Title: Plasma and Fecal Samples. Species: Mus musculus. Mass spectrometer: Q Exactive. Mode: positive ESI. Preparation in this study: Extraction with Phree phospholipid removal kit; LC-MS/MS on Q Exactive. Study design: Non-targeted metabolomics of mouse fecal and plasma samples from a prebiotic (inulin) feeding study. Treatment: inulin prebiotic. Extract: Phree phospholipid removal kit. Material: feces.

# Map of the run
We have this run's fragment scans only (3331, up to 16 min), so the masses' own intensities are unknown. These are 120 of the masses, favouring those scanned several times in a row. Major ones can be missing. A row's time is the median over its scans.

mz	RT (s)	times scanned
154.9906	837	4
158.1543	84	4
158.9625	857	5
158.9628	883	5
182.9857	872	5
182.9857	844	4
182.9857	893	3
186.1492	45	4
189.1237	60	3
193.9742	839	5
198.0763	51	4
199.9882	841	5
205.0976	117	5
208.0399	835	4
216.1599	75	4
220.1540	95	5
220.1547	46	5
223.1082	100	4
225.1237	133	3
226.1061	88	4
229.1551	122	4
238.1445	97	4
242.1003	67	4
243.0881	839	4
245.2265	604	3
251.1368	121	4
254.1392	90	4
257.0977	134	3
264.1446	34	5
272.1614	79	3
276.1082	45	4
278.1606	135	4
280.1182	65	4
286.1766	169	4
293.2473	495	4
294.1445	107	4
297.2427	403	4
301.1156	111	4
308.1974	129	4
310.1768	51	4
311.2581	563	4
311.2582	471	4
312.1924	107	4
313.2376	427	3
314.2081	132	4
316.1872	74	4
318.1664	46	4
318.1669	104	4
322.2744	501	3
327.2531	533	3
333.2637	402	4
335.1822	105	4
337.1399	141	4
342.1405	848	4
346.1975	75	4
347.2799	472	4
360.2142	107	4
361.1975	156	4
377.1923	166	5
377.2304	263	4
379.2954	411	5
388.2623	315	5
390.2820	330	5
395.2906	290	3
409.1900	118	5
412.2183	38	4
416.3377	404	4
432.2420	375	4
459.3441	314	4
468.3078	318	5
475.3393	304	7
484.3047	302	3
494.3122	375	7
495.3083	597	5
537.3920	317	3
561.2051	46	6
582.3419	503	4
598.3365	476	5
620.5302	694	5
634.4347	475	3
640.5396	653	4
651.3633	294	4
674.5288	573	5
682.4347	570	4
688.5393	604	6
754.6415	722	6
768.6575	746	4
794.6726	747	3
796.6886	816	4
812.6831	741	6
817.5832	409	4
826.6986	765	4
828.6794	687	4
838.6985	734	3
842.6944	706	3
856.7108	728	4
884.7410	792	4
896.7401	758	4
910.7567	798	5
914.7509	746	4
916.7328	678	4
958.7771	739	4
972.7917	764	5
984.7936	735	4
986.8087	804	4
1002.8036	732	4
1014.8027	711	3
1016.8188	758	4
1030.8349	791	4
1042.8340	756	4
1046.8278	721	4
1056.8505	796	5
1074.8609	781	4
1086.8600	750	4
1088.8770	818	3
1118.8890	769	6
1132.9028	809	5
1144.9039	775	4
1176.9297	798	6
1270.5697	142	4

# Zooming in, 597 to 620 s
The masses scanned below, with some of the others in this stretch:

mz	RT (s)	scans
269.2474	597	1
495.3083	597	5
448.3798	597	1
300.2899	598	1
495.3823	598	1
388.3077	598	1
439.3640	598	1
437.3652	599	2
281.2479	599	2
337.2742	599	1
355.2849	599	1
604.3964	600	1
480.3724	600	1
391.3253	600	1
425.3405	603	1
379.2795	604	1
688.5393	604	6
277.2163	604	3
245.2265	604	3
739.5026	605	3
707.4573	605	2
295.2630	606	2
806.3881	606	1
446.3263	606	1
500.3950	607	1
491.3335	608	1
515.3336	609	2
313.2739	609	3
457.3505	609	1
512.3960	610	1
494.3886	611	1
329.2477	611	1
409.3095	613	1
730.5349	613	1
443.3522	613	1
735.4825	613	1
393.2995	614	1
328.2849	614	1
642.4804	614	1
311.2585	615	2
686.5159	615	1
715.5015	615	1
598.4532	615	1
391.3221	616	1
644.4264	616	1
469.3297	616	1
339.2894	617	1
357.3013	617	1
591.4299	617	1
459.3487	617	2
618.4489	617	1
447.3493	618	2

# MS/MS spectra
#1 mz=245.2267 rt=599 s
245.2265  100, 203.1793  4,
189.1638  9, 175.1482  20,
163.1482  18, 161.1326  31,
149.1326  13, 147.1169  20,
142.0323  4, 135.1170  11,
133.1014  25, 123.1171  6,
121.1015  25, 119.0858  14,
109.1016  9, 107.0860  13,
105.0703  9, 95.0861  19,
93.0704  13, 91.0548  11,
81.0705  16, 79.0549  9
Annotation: Ion formula C18H29+; adduct and structure open. Confidence 1.00.
Peaks: 245.2265 C18H29+ (precursor); 203.1793 C15H23+ loss of C3H6; 189.1638 C14H21+ loss of C4H8; 175.1482 C13H19+ loss of C5H10; 163.1482 C12H19+ loss of C6H10; 161.1326 C12H17+ loss of C6H12; 149.1326 C11H17+ loss of C7H12; 147.1169 C11H15+ loss of C7H14; 135.1170 C10H15+ loss of C8H14; 133.1014 C10H13+ loss of C8H16; 123.1171 C9H15+ loss of C9H14; 121.1015 C9H13+ loss of C9H16; 119.0858 C9H11+ loss of C9H18; 109.1016 C8H13+ loss of C10H16; 107.0860 C8H11+ loss of C10H18; 105.0703 C8H9+ loss of C10H20; 95.0861 C7H11+ loss of C11H18; 93.0704 C7H9+ loss of C11H20; 91.0548 C7H7+ loss of C11H22; 81.0705 C6H9+ loss of C12H20; 79.0549 C6H7+ loss of C12H22

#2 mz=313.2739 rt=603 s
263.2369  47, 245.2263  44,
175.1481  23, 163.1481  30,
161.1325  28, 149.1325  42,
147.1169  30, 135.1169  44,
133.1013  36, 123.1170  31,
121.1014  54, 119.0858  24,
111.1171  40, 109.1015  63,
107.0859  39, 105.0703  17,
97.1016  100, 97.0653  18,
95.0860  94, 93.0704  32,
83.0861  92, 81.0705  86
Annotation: Ion formula C19H37O3+; adduct and structure open. Confidence 0.99. Likely class: Fatty Acyls.
Possible structures for C19H36O3 [M+H]+ (probability): CCCCCCCCC1OC1CCCCCCCC(=O)OC, p=14%; other, p=86%
Peaks: 263.2369 C18H31O+; 245.2263 C18H29+; 163.1481 C12H19+; 161.1325 C12H17+; 149.1325 C11H17+; 147.1169 C11H15+; 135.1169 C10H15+; 133.1013 C10H13+; 123.1170 C9H15+ loss of C10H22O3; 121.1014 C9H13+; 119.0858 C9H11+; 111.1171 C8H15+; 109.1015 C8H13+; 107.0859 C8H11+; 105.0703 C8H9+; 97.1016 C7H13+; 97.0653 C6H9O+; 95.0860 C7H11+; 93.0704 C7H9+; 83.0861 C6H11+; 81.0705 C6H9+

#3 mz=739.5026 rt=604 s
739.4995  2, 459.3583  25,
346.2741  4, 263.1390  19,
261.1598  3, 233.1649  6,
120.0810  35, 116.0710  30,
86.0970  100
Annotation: Ion C42H67N4O7+, likely [M+H]+ of C42H66N4O7; structure open. Confidence 0.92. Likely class: Carboxylic acids and derivatives.
Possible structures for C42H66N4O7 [M+H]+ (probability): CCCCCC=CCC=CCCCCCCCC(=O)NC(C(=O)NC(C(=O)NC(Cc1ccccc1)C(=O)N1CCCC1C(=O)O)C(C)CC)C(C)O (in silico), p=18%; other, p=82%
Peaks: 739.4995 C42H67N4O7+ (precursor); 459.3583 C28H47N2O3+; 263.1390 C14H19N2O3+; 233.1649 C14H21N2O+; 120.0810 C8H10N+; 116.0710 C5H10NO2+; 86.0970 C5H12N+

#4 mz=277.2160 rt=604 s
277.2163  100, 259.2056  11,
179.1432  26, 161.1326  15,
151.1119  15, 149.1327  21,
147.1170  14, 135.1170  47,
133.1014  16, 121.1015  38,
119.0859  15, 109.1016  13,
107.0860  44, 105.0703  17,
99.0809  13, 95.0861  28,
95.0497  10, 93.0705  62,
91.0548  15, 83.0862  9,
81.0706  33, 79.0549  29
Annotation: Ion formula C18H29O2+; adduct and structure open. Confidence 1.00.
Peaks: 277.2163 C18H29O2+ (precursor); 259.2056 C18H27O+ loss of H2O; 179.1432 C12H19O+ loss of C6H10O; 161.1326 C12H17+ loss of C6H12O2; 151.1119 C10H15O+ loss of C8H14O; 149.1327 C11H17+ loss of C7H12O2; 147.1170 C11H15+ loss of C7H14O2; 135.1170 C10H15+ loss of C8H14O2; 133.1014 C10H13+ loss of C8H16O2; 121.1015 C9H13+ loss of C9H16O2; 119.0859 C9H11+ loss of C9H18O2; 109.1016 C8H13+ loss of C10H16O2; 107.0860 C8H11+ loss of C10H18O2; 105.0703 C8H9+ loss of C10H20O2; 99.0809 C6H11O+ loss of C12H18O; 95.0861 C7H11+ loss of C11H18O2; 95.0497 C6H7O+ loss of C12H22O; 93.0705 C7H9+ loss of C11H20O2; 91.0548 C7H7+ loss of C11H22O2; 83.0862 C6H11+ loss of C12H18O2; 81.0706 C6H9+ loss of C12H20O2; 79.0549 C6H7+ loss of C12H22O2

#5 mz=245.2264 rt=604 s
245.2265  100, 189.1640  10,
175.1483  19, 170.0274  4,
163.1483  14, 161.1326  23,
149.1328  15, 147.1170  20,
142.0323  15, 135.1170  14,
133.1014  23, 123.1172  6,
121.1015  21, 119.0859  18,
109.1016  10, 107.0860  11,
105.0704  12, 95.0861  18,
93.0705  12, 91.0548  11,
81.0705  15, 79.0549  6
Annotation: Ion formula C18H29+; adduct and structure open. Confidence 1.00.
Possible structures for C18H30O [M+H-H2O]+ (probability): octadeca-7,9,12,15-tetraen-6-ol, CCC=CCC=CCC=CC=CC(O)CCCCC, p=26%; octadeca-3,6,10,12-tetraen-9-ol, CCC=CCC=CCC(O)C=CC=CCCCCC, p=6%; octadeca-4,6,9,12-tetraen-3-ol, CCCCCC=CCC=CCC=CC=CC(O)CC, p=4%; other, p=64%
Peaks: 245.2265 C18H29+ (precursor); 189.1640 C14H21+ loss of C4H8; 175.1483 C13H19+ loss of C5H10; 163.1483 C12H19+ loss of C6H10; 161.1326 C12H17+ loss of C6H12; 149.1328 C11H17+ loss of C7H12; 147.1170 C11H15+ loss of C7H14; 135.1170 C10H15+ loss of C8H14; 133.1014 C10H13+ loss of C8H16; 123.1172 C9H15+ loss of C9H14; 121.1015 C9H13+ loss of C9H16; 119.0859 C9H11+ loss of C9H18; 109.1016 C8H13+ loss of C10H16; 107.0860 C8H11+ loss of C10H18; 105.0704 C8H9+ loss of C10H20; 95.0861 C7H11+ loss of C11H18; 93.0705 C7H9+ loss of C11H20; 91.0548 C7H7+ loss of C11H22; 81.0705 C6H9+ loss of C12H20; 79.0549 C6H7+ loss of C12H22

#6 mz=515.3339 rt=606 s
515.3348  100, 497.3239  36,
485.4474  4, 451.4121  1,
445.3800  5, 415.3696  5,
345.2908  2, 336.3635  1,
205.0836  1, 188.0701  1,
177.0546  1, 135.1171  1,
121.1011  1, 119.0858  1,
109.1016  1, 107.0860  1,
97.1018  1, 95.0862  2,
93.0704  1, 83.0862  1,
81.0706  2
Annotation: Ion formula C29H48NaO6+; adduct and structure open. This ion alone may not settle the call. Confidence 0.94.
Peaks: 515.3348 C29H48NaO6+ (precursor); 497.3239 C29H46NaO5+ loss of H2O; 95.0862 C7H11+; 81.0706 C6H9+

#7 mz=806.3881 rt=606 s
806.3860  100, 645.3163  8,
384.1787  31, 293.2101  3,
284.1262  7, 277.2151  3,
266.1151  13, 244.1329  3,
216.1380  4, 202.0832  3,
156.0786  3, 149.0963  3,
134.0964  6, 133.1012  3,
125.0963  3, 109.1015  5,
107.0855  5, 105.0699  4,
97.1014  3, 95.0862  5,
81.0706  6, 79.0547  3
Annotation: By mass alone: 134.0964 C9H12N+, 133.1012 C10H13+, 109.1015 C8H13+, 107.0855 C8H11+, 105.0699 C8H9+, 97.1014 C7H13+, 95.0862 C7H11+, 81.0706 C6H9+, 79.0547 C6H7+.

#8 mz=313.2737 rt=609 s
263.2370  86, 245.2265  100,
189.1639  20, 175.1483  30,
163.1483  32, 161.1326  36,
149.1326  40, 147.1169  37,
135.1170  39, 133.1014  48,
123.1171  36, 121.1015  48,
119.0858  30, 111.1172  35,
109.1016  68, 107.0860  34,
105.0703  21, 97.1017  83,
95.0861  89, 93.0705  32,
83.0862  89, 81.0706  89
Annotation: Ion formula C19H37O3+; adduct and structure open. May be an in-source fragment. Confidence 1.00.
Peaks: 263.2370 C18H31O+; 245.2265 C18H29+; 163.1483 C12H19+; 161.1326 C12H17+; 149.1326 C11H17+; 147.1169 C11H15+; 135.1170 C10H15+; 133.1014 C10H13+; 123.1171 C9H15+ loss of C10H22O3; 121.1015 C9H13+; 119.0858 C9H11+; 111.1172 C8H15+; 109.1016 C8H13+; 107.0860 C8H11+; 105.0703 C8H9+; 97.1017 C7H13+; 95.0861 C7H11+; 93.0705 C7H9+; 83.0862 C6H11+; 81.0706 C6H9+

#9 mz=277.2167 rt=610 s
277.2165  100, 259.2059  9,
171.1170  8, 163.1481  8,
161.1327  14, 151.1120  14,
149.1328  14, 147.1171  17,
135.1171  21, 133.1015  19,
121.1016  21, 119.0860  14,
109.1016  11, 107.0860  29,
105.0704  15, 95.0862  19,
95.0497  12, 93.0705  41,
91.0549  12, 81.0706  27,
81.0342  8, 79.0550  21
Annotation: Ion formula C18H29O2+; adduct and structure open. Confidence 1.00.
Peaks: 277.2165 C18H29O2+ (precursor); 259.2059 C18H27O+ loss of H2O; 163.1481 C12H19+ loss of C6H10O2; 161.1327 C12H17+ loss of C6H12O2; 151.1120 C10H15O+ loss of C8H14O; 149.1328 C11H17+ loss of C7H12O2; 147.1171 C11H15+ loss of C7H14O2; 135.1171 C10H15+ loss of C8H14O2; 133.1015 C10H13+ loss of C8H16O2; 121.1016 C9H13+ loss of C9H16O2; 119.0860 C9H11+ loss of C9H18O2; 109.1016 C8H13+ loss of C10H16O2; 107.0860 C8H11+ loss of C10H18O2; 105.0704 C8H9+ loss of C10H20O2; 95.0862 C7H11+ loss of C11H18O2; 95.0497 C6H7O+ loss of C12H22O; 93.0705 C7H9+ loss of C11H20O2; 91.0549 C7H7+ loss of C11H22O2; 81.0706 C6H9+ loss of C12H20O2; 81.0342 C5H5O+ loss of C13H24O; 79.0550 C6H7+ loss of C12H22O2

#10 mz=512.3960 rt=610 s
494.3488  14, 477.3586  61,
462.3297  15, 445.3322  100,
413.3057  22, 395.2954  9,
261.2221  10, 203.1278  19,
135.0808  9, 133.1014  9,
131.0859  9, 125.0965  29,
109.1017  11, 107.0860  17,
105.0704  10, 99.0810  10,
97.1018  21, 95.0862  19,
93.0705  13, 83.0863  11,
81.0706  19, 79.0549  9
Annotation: Losses from the precursor: H2O + NH3 to 477.3586. Candidate ion formulas, none certain: C29H54NO6+ 0.82. Assuming C29H54NO6+: fragments: 477.3586 C29H49O5+, 445.3322 C28H45O4+, 413.3057 C27H41O3+, 395.2954 C27H39O2+, 261.2221 C18H29O+, 203.1278 C10H19O4+, 135.0808 C9H11O+, 133.1014 C10H13+, 131.0859 C10H11+, 125.0965 C8H13O+, 109.1017 C8H13+, 107.0860 C8H11+, 105.0704 C8H9+, 99.0810 C6H11O+, 97.1018 C7H13+, 95.0862 C7H11+, 93.0705 C7H9+, 83.0863 C6H11+, 81.0706 C6H9+, 79.0549 C6H7+.

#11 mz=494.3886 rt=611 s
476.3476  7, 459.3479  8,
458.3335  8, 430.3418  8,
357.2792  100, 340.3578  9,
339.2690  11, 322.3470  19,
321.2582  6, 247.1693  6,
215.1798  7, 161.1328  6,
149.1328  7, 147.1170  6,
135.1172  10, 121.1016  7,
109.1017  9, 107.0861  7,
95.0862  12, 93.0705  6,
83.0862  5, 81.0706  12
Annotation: By mass alone: 161.1328 C12H17+, 149.1328 C11H17+, 147.1170 C11H15+, 135.1172 C10H15+, 121.1016 C9H13+, 109.1017 C8H13+, 107.0861 C8H11+, 95.0862 C7H11+, 93.0705 C7H9+, 83.0862 C6H11+, 81.0706 C6H9+.

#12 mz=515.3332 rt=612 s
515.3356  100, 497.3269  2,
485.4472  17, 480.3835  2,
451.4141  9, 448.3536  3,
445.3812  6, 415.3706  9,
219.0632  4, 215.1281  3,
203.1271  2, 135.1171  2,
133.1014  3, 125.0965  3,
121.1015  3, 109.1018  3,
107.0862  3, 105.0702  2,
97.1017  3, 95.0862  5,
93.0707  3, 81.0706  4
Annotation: By mass alone: 135.1171 C10H15+, 133.1014 C10H13+, 125.0965 C8H13O+, 121.1015 C9H13+, 109.1018 C8H13+, 107.0862 C8H11+, 105.0702 C8H9+, 97.1017 C7H13+, 95.0862 C7H11+, 93.0707 C7H9+, 81.0706 C6H9+.

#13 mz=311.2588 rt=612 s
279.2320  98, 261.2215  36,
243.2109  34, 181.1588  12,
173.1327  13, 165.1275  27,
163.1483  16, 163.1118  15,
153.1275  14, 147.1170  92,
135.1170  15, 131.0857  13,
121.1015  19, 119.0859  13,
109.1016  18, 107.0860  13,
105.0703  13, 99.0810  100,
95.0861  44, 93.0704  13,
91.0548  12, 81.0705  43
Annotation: Ion formula C19H35O3+; adduct and structure open. Confidence 1.00. Likely class: Fatty Acyls.
Peaks: 279.2320 C18H31O2+ loss of CH4O; 261.2215 C18H29O+; 243.2109 C18H27+; 181.1588 C12H21O+ loss of C7H14O2; 165.1275 C11H17O+ loss of C8H18O2; 163.1483 C12H19+ loss of C7H16O3; 163.1118 C11H15O+; 153.1275 C10H17O+ loss of C9H18O2; 147.1170 C11H15+; 135.1170 C10H15+ loss of C9H20O3; 131.0857 C10H11+; 121.1015 C9H13+ loss of C10H22O3; 119.0859 C9H11+; 109.1016 C8H13+; 107.0860 C8H11+; 105.0703 C8H9+; 99.0810 C6H11O+; 95.0861 C7H11+; 93.0704 C7H9+; 91.0548 C7H7+; 81.0705 C6H9+

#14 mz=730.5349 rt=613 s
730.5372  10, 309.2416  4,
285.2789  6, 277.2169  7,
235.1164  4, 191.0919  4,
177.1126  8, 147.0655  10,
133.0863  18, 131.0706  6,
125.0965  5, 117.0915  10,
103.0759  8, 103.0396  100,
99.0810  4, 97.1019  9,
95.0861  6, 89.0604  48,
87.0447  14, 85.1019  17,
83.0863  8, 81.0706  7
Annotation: Ion C36H76NO13+, likely [M+NH4]+ of C36H72O13; structure open. A better scan would help confirm this. Confidence 0.80.
Possible structures for C36H72O13 [M+NH4]+ (probability): CCCCCCCCCCCCCCOCCOCCOCCOCCOCCOCCOCCOCCOCCOCCOCC(=O)O, p=28%; other, p=72%
Peaks: 730.5372 C36H76NO13+ (precursor); 285.2789 C18H37O2+; 277.2169 C18H29O2+; 191.0919 C8H15O5+; 177.1126 C8H17O4+; 147.0655 C6H11O4+; 133.0863 C6H13O3+; 131.0706 C6H11O3+; 125.0965 C8H13O+; 117.0915 C6H13O2+; 103.0759 C5H11O2+; 103.0396 C4H7O3+; 99.0810 C6H11O+; 97.1019 C7H13+; 95.0861 C7H11+; 89.0604 C4H9O2+; 87.0447 C4H7O2+; 85.1019 C6H13+; 83.0863 C6H11+; 81.0706 C6H9+

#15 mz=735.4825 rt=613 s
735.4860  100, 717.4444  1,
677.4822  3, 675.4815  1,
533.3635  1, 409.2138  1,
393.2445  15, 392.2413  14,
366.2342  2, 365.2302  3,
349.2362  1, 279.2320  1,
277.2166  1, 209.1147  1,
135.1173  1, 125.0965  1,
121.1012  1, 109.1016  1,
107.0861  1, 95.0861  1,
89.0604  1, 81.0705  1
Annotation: By mass alone: 135.1173 C10H15+, 125.0965 C8H13O+, 109.1016 C8H13+, 107.0861 C8H11+, 95.0861 C7H11+, 81.0705 C6H9+.

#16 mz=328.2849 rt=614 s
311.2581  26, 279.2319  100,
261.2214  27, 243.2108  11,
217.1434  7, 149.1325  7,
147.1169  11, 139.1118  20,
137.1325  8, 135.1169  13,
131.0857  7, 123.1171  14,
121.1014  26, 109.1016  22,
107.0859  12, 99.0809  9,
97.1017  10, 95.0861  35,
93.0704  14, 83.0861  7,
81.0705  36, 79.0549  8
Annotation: Ion C19H38NO3+, likely [M+NH4]+ of C19H34O3; structure open. Confidence 0.91.
Peaks: 311.2581 C19H35O3+ loss of NH3; 279.2319 C18H31O2+; 261.2214 C18H29O+; 243.2108 C18H27+; 149.1325 C11H17+; 147.1169 C11H15+; 139.1118 C9H15O+ loss of C10H23NO2; 137.1325 C10H17+ loss of C9H21NO3; 135.1169 C10H15+; 131.0857 C10H11+; 123.1171 C9H15+; 121.1014 C9H13+; 109.1016 C8H13+; 107.0859 C8H11+; 99.0809 C6H11O+; 97.1017 C7H13+; 95.0861 C7H11+; 93.0704 C7H9+; 83.0861 C6H11+; 81.0705 C6H9+; 79.0549 C6H7+

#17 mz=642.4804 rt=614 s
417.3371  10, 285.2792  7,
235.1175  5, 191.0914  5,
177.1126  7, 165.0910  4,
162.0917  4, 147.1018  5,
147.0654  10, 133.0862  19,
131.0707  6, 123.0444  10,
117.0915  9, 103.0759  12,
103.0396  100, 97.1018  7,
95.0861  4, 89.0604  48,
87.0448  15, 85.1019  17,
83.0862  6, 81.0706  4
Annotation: [M+NH4]+ of C32H64O11; a weak lead is CCCCCCCCCCCCCCOCCOCCOCCOCCOCCOCCOCCOCCOCC(=O)O or something close to it. Confidence 0.59. Likely class: Carboxylic acids and derivatives.
Peaks: 285.2792 C18H37O2+; 235.1175 C10H19O6+; 191.0914 C8H15O5+; 177.1126 C8H17O4+; 165.0910 C10H13O2+; 162.0917 C10H12NO+; 147.1018 C7H15O3+; 147.0654 C6H11O4+; 133.0862 C6H13O3+; 131.0707 C6H11O3+; 123.0444 C7H7O2+; 117.0915 C6H13O2+; 103.0759 C5H11O2+; 103.0396 C4H7O3+; 97.1018 C7H13+; 95.0861 C7H11+; 89.0604 C4H9O2+; 87.0448 C4H7O2+; 85.1019 C6H13+; 83.0862 C6H11+; 81.0706 C6H9+

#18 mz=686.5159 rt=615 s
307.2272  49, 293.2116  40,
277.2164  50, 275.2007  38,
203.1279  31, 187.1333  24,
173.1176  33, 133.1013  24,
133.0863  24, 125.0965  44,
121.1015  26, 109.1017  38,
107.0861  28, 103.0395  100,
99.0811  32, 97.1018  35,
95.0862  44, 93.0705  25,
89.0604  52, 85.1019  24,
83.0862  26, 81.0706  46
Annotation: By mass alone: 133.1013 C10H13+, 133.0863 C6H13O3+, 125.0965 C8H13O+, 121.1015 C9H13+, 109.1017 C8H13+, 107.0861 C8H11+, 103.0395 C4H7O3+, 99.0811 C6H11O+, 97.1018 C7H13+, 95.0862 C7H11+, 93.0705 C7H9+, 89.0604 C4H9O2+, 85.1019 C6H13+, 83.0862 C6H11+, 81.0706 C6H9+. Possible markers: 133.0863 (polyethylene glycol unit), 89.0604 (polyethylene glycol unit).

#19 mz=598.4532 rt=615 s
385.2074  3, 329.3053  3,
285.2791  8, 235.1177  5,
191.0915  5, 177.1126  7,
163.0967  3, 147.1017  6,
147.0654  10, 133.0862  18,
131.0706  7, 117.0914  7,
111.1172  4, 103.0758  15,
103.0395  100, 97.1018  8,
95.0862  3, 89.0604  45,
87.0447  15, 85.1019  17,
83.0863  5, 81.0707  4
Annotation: [M+NH4]+ of C30H60O10; a weak lead is CCCCCCCCCCCCCCOCCOCCOCCOCCOCCOCCOCCOCC(=O)O or something close to it. Confidence 0.61.
Peaks: 285.2791 C18H37O2+; 235.1177 C10H19O6+; 191.0915 C8H15O5+; 177.1126 C8H17O4+; 147.1017 C7H15O3+; 147.0654 C6H11O4+; 133.0862 C6H13O3+; 131.0706 C6H11O3+; 117.0914 C6H13O2+; 103.0758 C5H11O2+; 103.0395 C4H7O3+; 97.1018 C7H13+; 89.0604 C4H9O2+; 87.0447 C4H7O2+; 85.1019 C6H13+; 83.0863 C6H11+

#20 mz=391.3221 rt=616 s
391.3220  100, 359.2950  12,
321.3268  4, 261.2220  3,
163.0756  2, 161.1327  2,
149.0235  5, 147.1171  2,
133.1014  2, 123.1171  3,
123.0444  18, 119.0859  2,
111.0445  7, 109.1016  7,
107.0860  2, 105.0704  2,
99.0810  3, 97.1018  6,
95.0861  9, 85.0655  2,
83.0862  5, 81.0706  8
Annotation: Tentative composition C25H43O3+. A better scan would help confirm this. Confidence 0.76.
Peaks: 391.3220 C25H43O3+ (precursor); 359.2950 C24H39O2+ loss of CH4O; 261.2220 C18H29O+ loss of C7H14O2; 163.0756 C10H11O2+; 161.1327 C12H17+; 147.1171 C11H15+; 133.1014 C10H13+; 123.1171 C9H15+; 123.0444 C7H7O2+; 119.0859 C9H11+; 111.0445 C6H7O2+; 109.1016 C8H13+; 107.0860 C8H11+; 105.0704 C8H9+; 99.0810 C6H11O+; 97.1018 C7H13+; 95.0861 C7H11+; 85.0655 C5H9O+; 83.0862 C6H11+; 81.0706 C6H9+

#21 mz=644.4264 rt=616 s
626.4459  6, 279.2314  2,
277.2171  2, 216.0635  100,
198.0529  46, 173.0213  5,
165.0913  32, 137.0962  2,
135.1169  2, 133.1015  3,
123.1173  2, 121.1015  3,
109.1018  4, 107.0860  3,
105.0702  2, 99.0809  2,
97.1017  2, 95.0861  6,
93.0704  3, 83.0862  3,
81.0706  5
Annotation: By mass alone: 95.0861 C7H11+. Candidate ion formulas, none certain: C32H64NNaO8P+ 0.21.

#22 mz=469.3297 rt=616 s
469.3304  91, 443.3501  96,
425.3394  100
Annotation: Tentative composition C25H45N2O6+. A better scan would help confirm this. Confidence 0.52.
Peaks: 469.3304 C25H45N2O6+ (precursor); 425.3394 C24H45N2O4+ loss of CO2

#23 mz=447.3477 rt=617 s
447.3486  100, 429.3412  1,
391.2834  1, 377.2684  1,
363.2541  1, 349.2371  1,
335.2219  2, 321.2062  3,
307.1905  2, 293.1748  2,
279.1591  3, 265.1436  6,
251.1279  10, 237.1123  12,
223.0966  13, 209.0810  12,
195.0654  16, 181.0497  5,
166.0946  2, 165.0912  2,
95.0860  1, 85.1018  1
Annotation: Tentative composition C28H47O4+. A better scan would help confirm this. Confidence 0.73.
Peaks: 447.3486 C28H47O4+ (precursor); 391.2834 C24H39O4+ loss of C4H8; 377.2684 C23H37O4+ loss of C5H10; 363.2541 C22H35O4+ loss of C6H12; 349.2371 C21H33O4+ loss of C7H14; 335.2219 C20H31O4+ loss of C8H16; 321.2062 C19H29O4+ loss of C9H18; 307.1905 C18H27O4+ loss of C10H20; 293.1748 C17H25O4+ loss of C11H22; 279.1591 C16H23O4+ loss of C12H24; 265.1436 C15H21O4+ loss of C13H26; 251.1279 C14H19O4+ loss of C14H28; 237.1123 C13H17O4+; 223.0966 C12H15O4+; 209.0810 C11H13O4+; 195.0654 C10H11O4+; 181.0497 C9H9O4+; 165.0912 C10H13O2+; 95.0860 C7H11+; 85.1018 C6H13+

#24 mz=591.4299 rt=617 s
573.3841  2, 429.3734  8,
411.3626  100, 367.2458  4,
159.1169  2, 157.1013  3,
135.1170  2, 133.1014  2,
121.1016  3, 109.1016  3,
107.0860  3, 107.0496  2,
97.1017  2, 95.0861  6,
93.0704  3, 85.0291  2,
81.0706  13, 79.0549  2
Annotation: [M+H]+ of C35H58O7; a weak lead is CCC(CCC(C)C1CCC2C3C(=O)C=C4CC(OC5OC(CO)C(O)C(O)C5O)CCC4(C)C3CCC12C)C(C)C or something close to it. Confidence 0.66. Likely class: Steroids and steroid derivatives.
Peaks: 429.3734 C29H49O2+ loss of C6H10O5; 411.3626 C29H47O+ loss of C6H12O6; 95.0861 C7H11+; 81.0706 C6H9+

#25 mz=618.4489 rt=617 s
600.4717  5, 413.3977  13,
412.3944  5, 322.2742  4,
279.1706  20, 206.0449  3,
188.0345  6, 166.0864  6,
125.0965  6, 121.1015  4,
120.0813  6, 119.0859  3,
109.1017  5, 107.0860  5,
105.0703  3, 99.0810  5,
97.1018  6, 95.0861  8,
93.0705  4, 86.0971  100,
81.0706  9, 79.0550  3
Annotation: By mass alone: 125.0965 C8H13O+, 120.0813 C8H10N+, 109.1017 C8H13+, 97.1018 C7H13+, 95.0861 C7H11+, 86.0971 C5H12N+, 81.0706 C6H9+. Possible markers: 86.0971 (leucine or isoleucine immonium). Candidate ion formulas, none certain: C35H60N3O6+ 0.15.

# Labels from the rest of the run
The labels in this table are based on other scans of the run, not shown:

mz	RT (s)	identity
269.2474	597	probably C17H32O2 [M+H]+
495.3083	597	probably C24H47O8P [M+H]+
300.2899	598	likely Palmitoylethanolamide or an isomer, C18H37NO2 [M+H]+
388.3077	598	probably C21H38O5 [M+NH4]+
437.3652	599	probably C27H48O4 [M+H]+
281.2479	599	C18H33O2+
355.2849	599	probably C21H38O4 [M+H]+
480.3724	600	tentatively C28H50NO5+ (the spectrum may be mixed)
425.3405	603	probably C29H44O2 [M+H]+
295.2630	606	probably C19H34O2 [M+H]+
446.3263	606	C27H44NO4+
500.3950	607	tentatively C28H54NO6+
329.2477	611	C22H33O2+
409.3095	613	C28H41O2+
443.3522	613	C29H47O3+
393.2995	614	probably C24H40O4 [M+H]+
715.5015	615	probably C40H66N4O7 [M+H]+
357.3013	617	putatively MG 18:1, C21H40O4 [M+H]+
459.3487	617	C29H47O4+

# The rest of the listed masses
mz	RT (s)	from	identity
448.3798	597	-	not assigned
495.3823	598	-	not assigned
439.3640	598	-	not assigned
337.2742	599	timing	probably [M+H-H2O]+ of the molecule that gives 355.2849 (C21H38O4)
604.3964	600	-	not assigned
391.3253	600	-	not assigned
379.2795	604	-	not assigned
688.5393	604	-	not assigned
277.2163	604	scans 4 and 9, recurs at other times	C18H29O2+ (perhaps background, or a peak's tail)
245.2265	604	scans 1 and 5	C18H29+
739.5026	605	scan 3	probably C42H66N4O7 [M+H]+
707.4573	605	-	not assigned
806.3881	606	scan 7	not assigned
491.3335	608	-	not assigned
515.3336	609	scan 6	probably C29H48NaO6+
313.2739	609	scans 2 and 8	C19H37O3+
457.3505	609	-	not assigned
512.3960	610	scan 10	not assigned
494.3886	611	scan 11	not assigned
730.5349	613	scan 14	probably C36H72O13 [M+NH4]+
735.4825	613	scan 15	not assigned
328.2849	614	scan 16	probably C19H34O3 [M+NH4]+
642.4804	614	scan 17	tentatively CCCCCCCCCCCCCCOCCOCCOCCOCCOCCOCCOCCOCCOCC(=O)O or an isomer, C32H64O11 [M+NH4]+, usually a lab contaminant
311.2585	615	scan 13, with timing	probably [M+H]+ of the molecule that gives 328.2849 (C19H34O3)
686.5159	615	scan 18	not assigned
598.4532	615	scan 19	tentatively CCCCCCCCCCCCCCOCCOCCOCCOCCOCCOCCOCCOCC(=O)O or an isomer, C30H60O10 [M+NH4]+, usually a lab contaminant
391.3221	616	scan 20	tentatively C25H43O3+
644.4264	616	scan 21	not assigned
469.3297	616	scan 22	tentatively C25H45N2O6+
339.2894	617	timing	probably [M+H-H2O]+ of the molecule that gives 357.3013 (putatively MG 18:1)
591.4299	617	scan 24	tentatively CCC(CCC(C)C1CCC2C3C(=O)C=C4CC(OC5OC(CO)C(O)C(O)C5O)CCC4(C)C3CCC12C)C(C)C or an isomer, C35H58O7 [M+H]+
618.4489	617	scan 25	not assigned
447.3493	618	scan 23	tentatively C28H47O4+

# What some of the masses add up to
- At 599 s, 2 masses probably come from one molecule, C21H38O4: 355.2849 [M+H]+ and 337.2742 [M+H-H2O]+.
- At 614 s, 2 masses probably come from one molecule, C19H34O3: 328.2849 [M+NH4]+ and 311.2585 [M+H]+.
- At 617 s, 2 masses probably come from one molecule, putatively MG 18:1 (C21H40O4): 357.3013 [M+H]+ and 339.2894 [M+H-H2O]+.